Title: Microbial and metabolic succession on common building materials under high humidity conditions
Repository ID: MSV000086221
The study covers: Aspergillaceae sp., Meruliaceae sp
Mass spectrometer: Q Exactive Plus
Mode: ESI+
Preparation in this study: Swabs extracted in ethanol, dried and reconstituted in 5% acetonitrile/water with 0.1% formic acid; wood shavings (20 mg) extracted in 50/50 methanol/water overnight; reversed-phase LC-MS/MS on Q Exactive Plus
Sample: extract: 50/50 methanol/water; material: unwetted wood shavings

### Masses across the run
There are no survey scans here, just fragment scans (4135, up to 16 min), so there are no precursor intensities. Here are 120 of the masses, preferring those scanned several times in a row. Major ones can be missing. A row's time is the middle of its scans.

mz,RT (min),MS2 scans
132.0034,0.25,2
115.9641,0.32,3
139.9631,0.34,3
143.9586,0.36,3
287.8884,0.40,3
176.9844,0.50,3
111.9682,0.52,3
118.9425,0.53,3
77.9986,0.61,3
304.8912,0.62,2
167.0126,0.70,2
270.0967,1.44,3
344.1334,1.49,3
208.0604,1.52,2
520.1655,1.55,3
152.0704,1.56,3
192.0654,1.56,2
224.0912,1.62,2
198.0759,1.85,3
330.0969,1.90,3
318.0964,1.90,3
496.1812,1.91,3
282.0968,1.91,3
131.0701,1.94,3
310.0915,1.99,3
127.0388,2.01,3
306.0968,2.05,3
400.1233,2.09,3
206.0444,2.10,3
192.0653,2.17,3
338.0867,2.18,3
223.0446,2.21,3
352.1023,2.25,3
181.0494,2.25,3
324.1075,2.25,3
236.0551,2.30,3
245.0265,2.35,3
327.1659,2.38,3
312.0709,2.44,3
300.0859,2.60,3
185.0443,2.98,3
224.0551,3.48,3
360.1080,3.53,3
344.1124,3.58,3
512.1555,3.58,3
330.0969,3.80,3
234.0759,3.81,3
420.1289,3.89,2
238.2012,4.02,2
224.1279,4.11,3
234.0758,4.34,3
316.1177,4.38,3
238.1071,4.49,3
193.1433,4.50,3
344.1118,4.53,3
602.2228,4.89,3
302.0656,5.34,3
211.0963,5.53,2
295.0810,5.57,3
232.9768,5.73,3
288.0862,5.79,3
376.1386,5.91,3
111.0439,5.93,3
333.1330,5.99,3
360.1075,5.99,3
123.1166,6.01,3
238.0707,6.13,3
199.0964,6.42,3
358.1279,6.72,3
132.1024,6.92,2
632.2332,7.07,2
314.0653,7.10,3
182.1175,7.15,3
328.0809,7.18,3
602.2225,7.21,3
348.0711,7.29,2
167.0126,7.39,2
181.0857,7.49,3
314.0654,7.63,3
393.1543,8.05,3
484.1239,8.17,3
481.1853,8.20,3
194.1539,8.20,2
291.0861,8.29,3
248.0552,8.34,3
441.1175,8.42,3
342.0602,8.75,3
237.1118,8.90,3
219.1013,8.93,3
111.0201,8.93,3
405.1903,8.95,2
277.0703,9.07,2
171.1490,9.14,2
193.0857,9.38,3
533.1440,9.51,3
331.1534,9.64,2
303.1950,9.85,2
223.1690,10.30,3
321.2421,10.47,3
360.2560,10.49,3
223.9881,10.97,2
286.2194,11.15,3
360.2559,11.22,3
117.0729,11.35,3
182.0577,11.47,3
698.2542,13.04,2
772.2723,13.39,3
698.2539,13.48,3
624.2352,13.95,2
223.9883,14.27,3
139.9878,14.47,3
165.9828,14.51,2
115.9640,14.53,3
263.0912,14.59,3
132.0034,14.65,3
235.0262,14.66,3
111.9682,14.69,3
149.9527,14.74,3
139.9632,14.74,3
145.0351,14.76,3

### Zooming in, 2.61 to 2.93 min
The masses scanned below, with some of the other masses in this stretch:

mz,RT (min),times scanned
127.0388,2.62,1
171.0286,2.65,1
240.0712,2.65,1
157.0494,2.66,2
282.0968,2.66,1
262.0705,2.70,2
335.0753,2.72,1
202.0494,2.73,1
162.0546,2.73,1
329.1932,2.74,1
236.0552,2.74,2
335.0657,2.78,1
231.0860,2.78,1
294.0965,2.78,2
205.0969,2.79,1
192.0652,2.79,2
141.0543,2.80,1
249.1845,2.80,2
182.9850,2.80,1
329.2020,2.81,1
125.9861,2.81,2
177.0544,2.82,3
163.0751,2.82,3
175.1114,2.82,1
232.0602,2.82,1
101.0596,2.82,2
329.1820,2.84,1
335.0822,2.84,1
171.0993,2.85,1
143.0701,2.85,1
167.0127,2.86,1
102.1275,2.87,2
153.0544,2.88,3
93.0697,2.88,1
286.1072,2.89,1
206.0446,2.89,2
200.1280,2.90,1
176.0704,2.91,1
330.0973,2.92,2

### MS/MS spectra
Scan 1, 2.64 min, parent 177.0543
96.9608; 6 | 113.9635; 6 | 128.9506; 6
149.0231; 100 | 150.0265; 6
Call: Tentative composition C10H9O3+.
Peak formulas, by exact mass:
- 149.0231 C8H5O3+ (loss of C2H4)

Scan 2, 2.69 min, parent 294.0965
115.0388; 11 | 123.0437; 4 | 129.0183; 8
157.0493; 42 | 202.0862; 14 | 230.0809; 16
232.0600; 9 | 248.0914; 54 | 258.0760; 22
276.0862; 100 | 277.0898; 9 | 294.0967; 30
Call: Likely formula C14H15NO6 ([M+H]+, ion C14H16NO6+).
Peak formulas, by exact mass:
- 115.0388 C5H7O3+
- 123.0437 C7H7O2+
- 129.0183 C5H5O4+
- 157.0493 C7H9O4+
- 202.0862 C12H12NO2+ (loss of C2H4O4)
- 230.0809 C13H12NO3+ (loss of CH2O2 + H2O)
- 232.0600 C12H10NO4+ (loss of C2H6O2)
- 248.0914 C13H14NO4+ (loss of CH2O2)
- 258.0760 C14H12NO4+ (loss of 2 H2O)
- 276.0862 C14H14NO5+ (loss of H2O)
- 294.0967 C14H16NO6+ (precursor)

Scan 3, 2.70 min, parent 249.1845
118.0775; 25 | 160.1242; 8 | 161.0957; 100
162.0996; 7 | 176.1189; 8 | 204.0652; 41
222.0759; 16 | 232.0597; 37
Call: Likely formula C16H24O2 ([M+H]+, ion C16H25O2+). Likely class: Organooxygen compounds.
Peak formulas, by exact mass:
- 118.0775 C9H10+•
- 161.0957 C11H13O+ (loss of C5H12O)

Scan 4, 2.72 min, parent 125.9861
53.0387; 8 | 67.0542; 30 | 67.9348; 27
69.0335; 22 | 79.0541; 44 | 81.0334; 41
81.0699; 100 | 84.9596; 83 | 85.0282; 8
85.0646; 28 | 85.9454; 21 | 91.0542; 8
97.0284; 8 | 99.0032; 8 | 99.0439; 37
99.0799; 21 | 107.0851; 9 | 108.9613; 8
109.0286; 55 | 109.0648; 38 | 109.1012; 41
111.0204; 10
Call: Formula: undetermined. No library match.

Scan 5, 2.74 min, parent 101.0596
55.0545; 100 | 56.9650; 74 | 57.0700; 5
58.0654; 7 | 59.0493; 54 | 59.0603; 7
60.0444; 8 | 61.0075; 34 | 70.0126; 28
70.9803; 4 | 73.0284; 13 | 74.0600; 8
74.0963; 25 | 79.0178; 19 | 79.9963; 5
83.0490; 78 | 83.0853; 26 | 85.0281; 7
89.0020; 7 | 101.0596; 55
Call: Composition C5H9O2+; not identified further. May be an in-source fragment.
Peak formulas, by exact mass:
- 55.0545 C4H7+ (loss of CH2O2)
- 57.0700 C4H9+ (loss of CO2)
- 59.0493 C3H7O+ (loss of C2H2O)
- 73.0284 C3H5O2+ (loss of C2H4)
- 83.0490 C5H7O+ (loss of H2O)
- 85.0281 C4H5O2+ (loss of CH4)
- 101.0596 C5H9O2+ (precursor)

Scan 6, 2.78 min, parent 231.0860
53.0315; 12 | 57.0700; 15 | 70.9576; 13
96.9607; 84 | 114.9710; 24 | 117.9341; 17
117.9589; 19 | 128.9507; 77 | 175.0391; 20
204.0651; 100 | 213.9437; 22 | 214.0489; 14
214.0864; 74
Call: Tentative composition C10H15O6+. Another ion of the same compound would help confirm this. Much of the strong signal is not assigned to this ion.

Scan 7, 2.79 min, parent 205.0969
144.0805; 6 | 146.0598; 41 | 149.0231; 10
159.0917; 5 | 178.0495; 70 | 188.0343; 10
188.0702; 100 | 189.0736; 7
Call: [M+H]+ of C11H12N2O2, probably Tryptophan, NC(Cc1c[nH]c2ccccc12)C(=O)O. Likely class: Indoles and derivatives.
Peak formulas, by exact mass:
- 144.0805 C10H10N+ (loss of CH3NO2)
- 146.0598 C9H8NO+ (loss of C2H5NO)
- 159.0917 C10H11N2+ tryptophan immonium
- 188.0702 C11H10NO2+ (loss of NH3)
Structure candidates for C11H12N2O2 [M+H]+, most likely first:
- Tryptophan, NC(Cc1c[nH]c2ccccc12)C(=O)O, p=0.86
- none of these, p=0.14

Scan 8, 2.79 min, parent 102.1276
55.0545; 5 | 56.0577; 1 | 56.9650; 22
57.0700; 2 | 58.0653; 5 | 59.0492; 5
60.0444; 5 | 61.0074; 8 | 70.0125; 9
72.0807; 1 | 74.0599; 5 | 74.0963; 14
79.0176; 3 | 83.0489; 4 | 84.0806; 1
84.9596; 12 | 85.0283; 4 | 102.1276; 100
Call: Composition C6H16N+; not identified further.

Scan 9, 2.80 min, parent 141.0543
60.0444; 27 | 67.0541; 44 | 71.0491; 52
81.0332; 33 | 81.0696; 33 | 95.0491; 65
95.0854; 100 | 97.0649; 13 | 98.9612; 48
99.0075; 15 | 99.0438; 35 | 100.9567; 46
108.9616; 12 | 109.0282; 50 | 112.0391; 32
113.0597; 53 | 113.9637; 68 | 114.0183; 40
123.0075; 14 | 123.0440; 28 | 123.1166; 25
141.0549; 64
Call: Likely formula C7H8O3 ([M+H]+, ion C7H9O3+).

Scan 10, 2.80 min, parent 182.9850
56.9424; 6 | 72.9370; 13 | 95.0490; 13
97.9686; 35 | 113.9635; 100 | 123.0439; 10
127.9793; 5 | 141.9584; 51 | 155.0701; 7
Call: Likely inorganic or metal-containing ion.

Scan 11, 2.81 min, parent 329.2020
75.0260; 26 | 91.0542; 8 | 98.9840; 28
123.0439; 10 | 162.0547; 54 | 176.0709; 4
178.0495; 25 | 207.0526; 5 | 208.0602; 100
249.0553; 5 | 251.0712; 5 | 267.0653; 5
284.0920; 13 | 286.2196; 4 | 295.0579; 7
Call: By mass alone: 123.0439 C7H7O2+, 91.0542 C7H7+. Formula: undetermined. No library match.

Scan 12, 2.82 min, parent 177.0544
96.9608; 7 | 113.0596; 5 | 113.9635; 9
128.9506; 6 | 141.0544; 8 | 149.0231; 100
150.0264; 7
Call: [M+H-H2O]+ of C10H10O4; probably Monoethyl phthalate, CCOC(=O)c1ccccc1C(=O)O or a near isomer.
Peak formulas, by exact mass:
- 149.0231 C8H5O3+ (loss of C2H4)
Structure candidates for C10H10O4 [M+H-H2O]+, most likely first:
- Monoethyl phthalate, CCOC(=O)c1ccccc1C(=O)O, p=0.50
- none of these, p=0.50

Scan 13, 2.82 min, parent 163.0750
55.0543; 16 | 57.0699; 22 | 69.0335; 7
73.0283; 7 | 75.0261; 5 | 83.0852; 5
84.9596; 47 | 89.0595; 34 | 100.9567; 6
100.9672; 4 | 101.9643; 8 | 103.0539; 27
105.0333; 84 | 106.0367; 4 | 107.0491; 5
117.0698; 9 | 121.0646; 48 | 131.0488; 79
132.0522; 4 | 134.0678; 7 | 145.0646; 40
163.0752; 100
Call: Composition C10H11O2+; not identified further.
Peak formulas, by exact mass:
- 55.0543 C4H7+
- 69.0335 C4H5O+ (loss of C6H6O)
- 73.0283 C3H5O2+ (loss of C7H6)
- 103.0539 C8H7+ (loss of C2H4O2)
- 105.0333 C7H5O+ (loss of C3H6O)
- 107.0491 C7H7O+ (loss of C3H4O)
- 117.0698 C9H9+ (loss of CH2O2)
- 121.0646 C8H9O+ (loss of C2H2O)
- 131.0488 C9H7O+ (loss of CH4O)
- 145.0646 C10H9O+ (loss of H2O)
- 163.0752 C10H11O2+ (precursor)

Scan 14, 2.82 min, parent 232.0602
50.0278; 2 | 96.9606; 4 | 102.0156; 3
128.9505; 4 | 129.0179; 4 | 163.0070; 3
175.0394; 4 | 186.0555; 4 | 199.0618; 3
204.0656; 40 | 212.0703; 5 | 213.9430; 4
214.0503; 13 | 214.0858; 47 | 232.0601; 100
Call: Likely formula C12H9NO4 ([M+H]+, ion C12H10NO4+).
Peak formulas, by exact mass:
- 129.0179 C5H5O4+
- 175.0394 C10H7O3+ (loss of C2H3NO)
- 186.0555 C11H8NO2+ (loss of CH2O2)
- 204.0656 C11H10NO3+ (loss of CO)
- 214.0503 C12H8NO3+ (loss of H2O)
- 232.0601 C12H10NO4+ (precursor)

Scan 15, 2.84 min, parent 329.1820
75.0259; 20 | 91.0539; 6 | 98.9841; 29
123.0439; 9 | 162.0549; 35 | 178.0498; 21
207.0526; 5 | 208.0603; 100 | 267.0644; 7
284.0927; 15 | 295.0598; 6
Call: By mass alone: 123.0439 C7H7O2+, 91.0539 C7H7+. Formula: undetermined. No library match.

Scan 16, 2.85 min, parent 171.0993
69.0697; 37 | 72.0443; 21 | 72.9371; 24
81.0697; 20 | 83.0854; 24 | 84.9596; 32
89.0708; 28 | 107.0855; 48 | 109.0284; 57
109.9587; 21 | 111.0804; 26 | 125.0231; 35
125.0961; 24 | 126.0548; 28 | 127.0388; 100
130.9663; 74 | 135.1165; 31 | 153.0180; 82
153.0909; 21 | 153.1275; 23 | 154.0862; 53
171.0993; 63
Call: Composition C7H16NaO3+; not identified further. Another ion of the same compound would help confirm this. Much of the strong signal is not assigned to this ion.

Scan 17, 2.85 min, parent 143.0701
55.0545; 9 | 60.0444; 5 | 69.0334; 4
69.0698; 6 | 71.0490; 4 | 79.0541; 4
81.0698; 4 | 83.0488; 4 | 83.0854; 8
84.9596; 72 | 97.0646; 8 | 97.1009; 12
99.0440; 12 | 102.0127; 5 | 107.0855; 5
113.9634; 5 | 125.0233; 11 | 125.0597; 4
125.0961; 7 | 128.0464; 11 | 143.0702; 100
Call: Likely formula C7H10O3 ([M+H]+, ion C7H11O3+).

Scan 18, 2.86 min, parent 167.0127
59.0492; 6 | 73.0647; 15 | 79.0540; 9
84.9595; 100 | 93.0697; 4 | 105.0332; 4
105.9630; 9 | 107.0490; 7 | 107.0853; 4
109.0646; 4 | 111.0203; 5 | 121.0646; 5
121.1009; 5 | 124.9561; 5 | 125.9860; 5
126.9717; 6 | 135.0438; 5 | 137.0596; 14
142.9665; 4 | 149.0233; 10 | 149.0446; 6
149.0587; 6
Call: Formula: undetermined. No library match.

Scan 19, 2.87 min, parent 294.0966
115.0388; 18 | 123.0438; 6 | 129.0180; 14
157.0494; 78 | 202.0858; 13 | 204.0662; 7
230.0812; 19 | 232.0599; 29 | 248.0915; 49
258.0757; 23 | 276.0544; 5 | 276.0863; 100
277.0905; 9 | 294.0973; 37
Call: Likely formula C14H15NO6 ([M+H]+, ion C14H16NO6+).
Peak formulas, by exact mass:
- 115.0388 C5H7O3+
- 123.0438 C7H7O2+
- 129.0180 C5H5O4+
- 157.0494 C7H9O4+
- 202.0858 C12H12NO2+ (loss of C2H4O4)
- 204.0662 C11H10NO3+ (loss of C3H6O3)
- 230.0812 C13H12NO3+ (loss of CH2O2 + H2O)
- 232.0599 C12H10NO4+ (loss of C2H6O2)
- 248.0915 C13H14NO4+ (loss of CH2O2)
- 258.0757 C14H12NO4+ (loss of 2 H2O)
- 276.0863 C14H14NO5+ (loss of H2O)
- 294.0973 C14H16NO6+ (precursor)

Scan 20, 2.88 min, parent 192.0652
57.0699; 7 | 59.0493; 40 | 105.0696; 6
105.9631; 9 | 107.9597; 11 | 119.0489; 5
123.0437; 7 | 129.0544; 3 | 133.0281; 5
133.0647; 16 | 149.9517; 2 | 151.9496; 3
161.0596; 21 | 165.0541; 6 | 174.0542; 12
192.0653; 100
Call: Tentative composition C10H10NO3+.

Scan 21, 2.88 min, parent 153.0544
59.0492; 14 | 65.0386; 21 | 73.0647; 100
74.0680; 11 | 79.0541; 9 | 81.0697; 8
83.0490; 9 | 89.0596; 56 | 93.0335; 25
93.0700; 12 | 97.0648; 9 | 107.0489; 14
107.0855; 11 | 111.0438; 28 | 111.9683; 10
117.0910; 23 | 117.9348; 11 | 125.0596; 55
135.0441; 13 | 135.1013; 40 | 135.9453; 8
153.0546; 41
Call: Composition C8H9O3+; not identified further.

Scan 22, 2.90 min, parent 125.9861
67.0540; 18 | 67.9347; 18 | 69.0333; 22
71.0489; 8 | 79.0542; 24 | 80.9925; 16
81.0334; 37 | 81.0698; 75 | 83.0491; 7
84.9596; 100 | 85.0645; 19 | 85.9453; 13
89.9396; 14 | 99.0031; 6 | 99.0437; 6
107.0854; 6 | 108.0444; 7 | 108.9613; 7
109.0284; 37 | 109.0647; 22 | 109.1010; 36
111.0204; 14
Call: Formula: undetermined. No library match.

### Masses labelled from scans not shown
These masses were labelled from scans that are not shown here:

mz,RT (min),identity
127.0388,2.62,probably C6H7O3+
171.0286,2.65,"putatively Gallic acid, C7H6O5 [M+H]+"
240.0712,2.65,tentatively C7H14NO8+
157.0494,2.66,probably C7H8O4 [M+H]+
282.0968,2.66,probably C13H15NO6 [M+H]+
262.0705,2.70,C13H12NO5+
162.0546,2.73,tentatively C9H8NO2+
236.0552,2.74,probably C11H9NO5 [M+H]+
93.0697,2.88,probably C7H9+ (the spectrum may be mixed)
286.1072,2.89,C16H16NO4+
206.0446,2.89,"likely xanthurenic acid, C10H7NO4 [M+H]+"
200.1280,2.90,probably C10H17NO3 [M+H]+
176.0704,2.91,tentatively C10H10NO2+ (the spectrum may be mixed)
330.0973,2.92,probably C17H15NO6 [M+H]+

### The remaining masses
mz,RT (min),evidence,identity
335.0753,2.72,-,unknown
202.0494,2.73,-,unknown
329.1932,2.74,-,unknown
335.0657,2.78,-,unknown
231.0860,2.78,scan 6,tentatively C10H15O6+ (the spectrum may be mixed)
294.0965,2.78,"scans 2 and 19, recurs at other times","probably C14H15NO6 [M+H]+ (perhaps background, or a peak's tail)"
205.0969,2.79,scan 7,"likely Tryptophan, C11H12N2O2 [M+H]+"
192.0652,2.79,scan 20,tentatively C10H10NO3+
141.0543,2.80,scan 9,probably C7H8O3 [M+H]+
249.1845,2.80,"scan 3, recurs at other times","probably C16H24O2 [M+H]+ (perhaps background, or a peak's tail)"
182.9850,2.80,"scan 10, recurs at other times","probably an inorganic or metal-containing ion (perhaps background, or a peak's tail)"
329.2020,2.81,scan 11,unknown
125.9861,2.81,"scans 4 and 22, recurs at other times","unknown (perhaps background, or a peak's tail)"
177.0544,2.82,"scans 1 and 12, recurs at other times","likely Monoethyl phthalate or an isomer, C10H10O4 [M+H-H2O]+, usually a lab contaminant (perhaps background, or a peak's tail)"
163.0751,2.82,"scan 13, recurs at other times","C10H11O2+ (perhaps background, or a peak's tail)"
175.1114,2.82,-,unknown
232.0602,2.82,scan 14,probably C12H9NO4 [M+H]+
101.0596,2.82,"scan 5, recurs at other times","C5H9O2+ (perhaps background, or a peak's tail)"
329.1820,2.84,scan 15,unknown
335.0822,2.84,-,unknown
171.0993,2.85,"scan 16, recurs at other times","probably C7H16NaO3+ (the spectrum may be mixed) (perhaps background, or a peak's tail)"
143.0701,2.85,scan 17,probably C7H10O3 [M+H]+
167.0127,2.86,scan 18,unknown
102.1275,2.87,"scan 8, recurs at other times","probably C6H16N+ (perhaps background, or a peak's tail)"
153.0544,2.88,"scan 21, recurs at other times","probably C8H9O3+ (perhaps background, or a peak's tail)"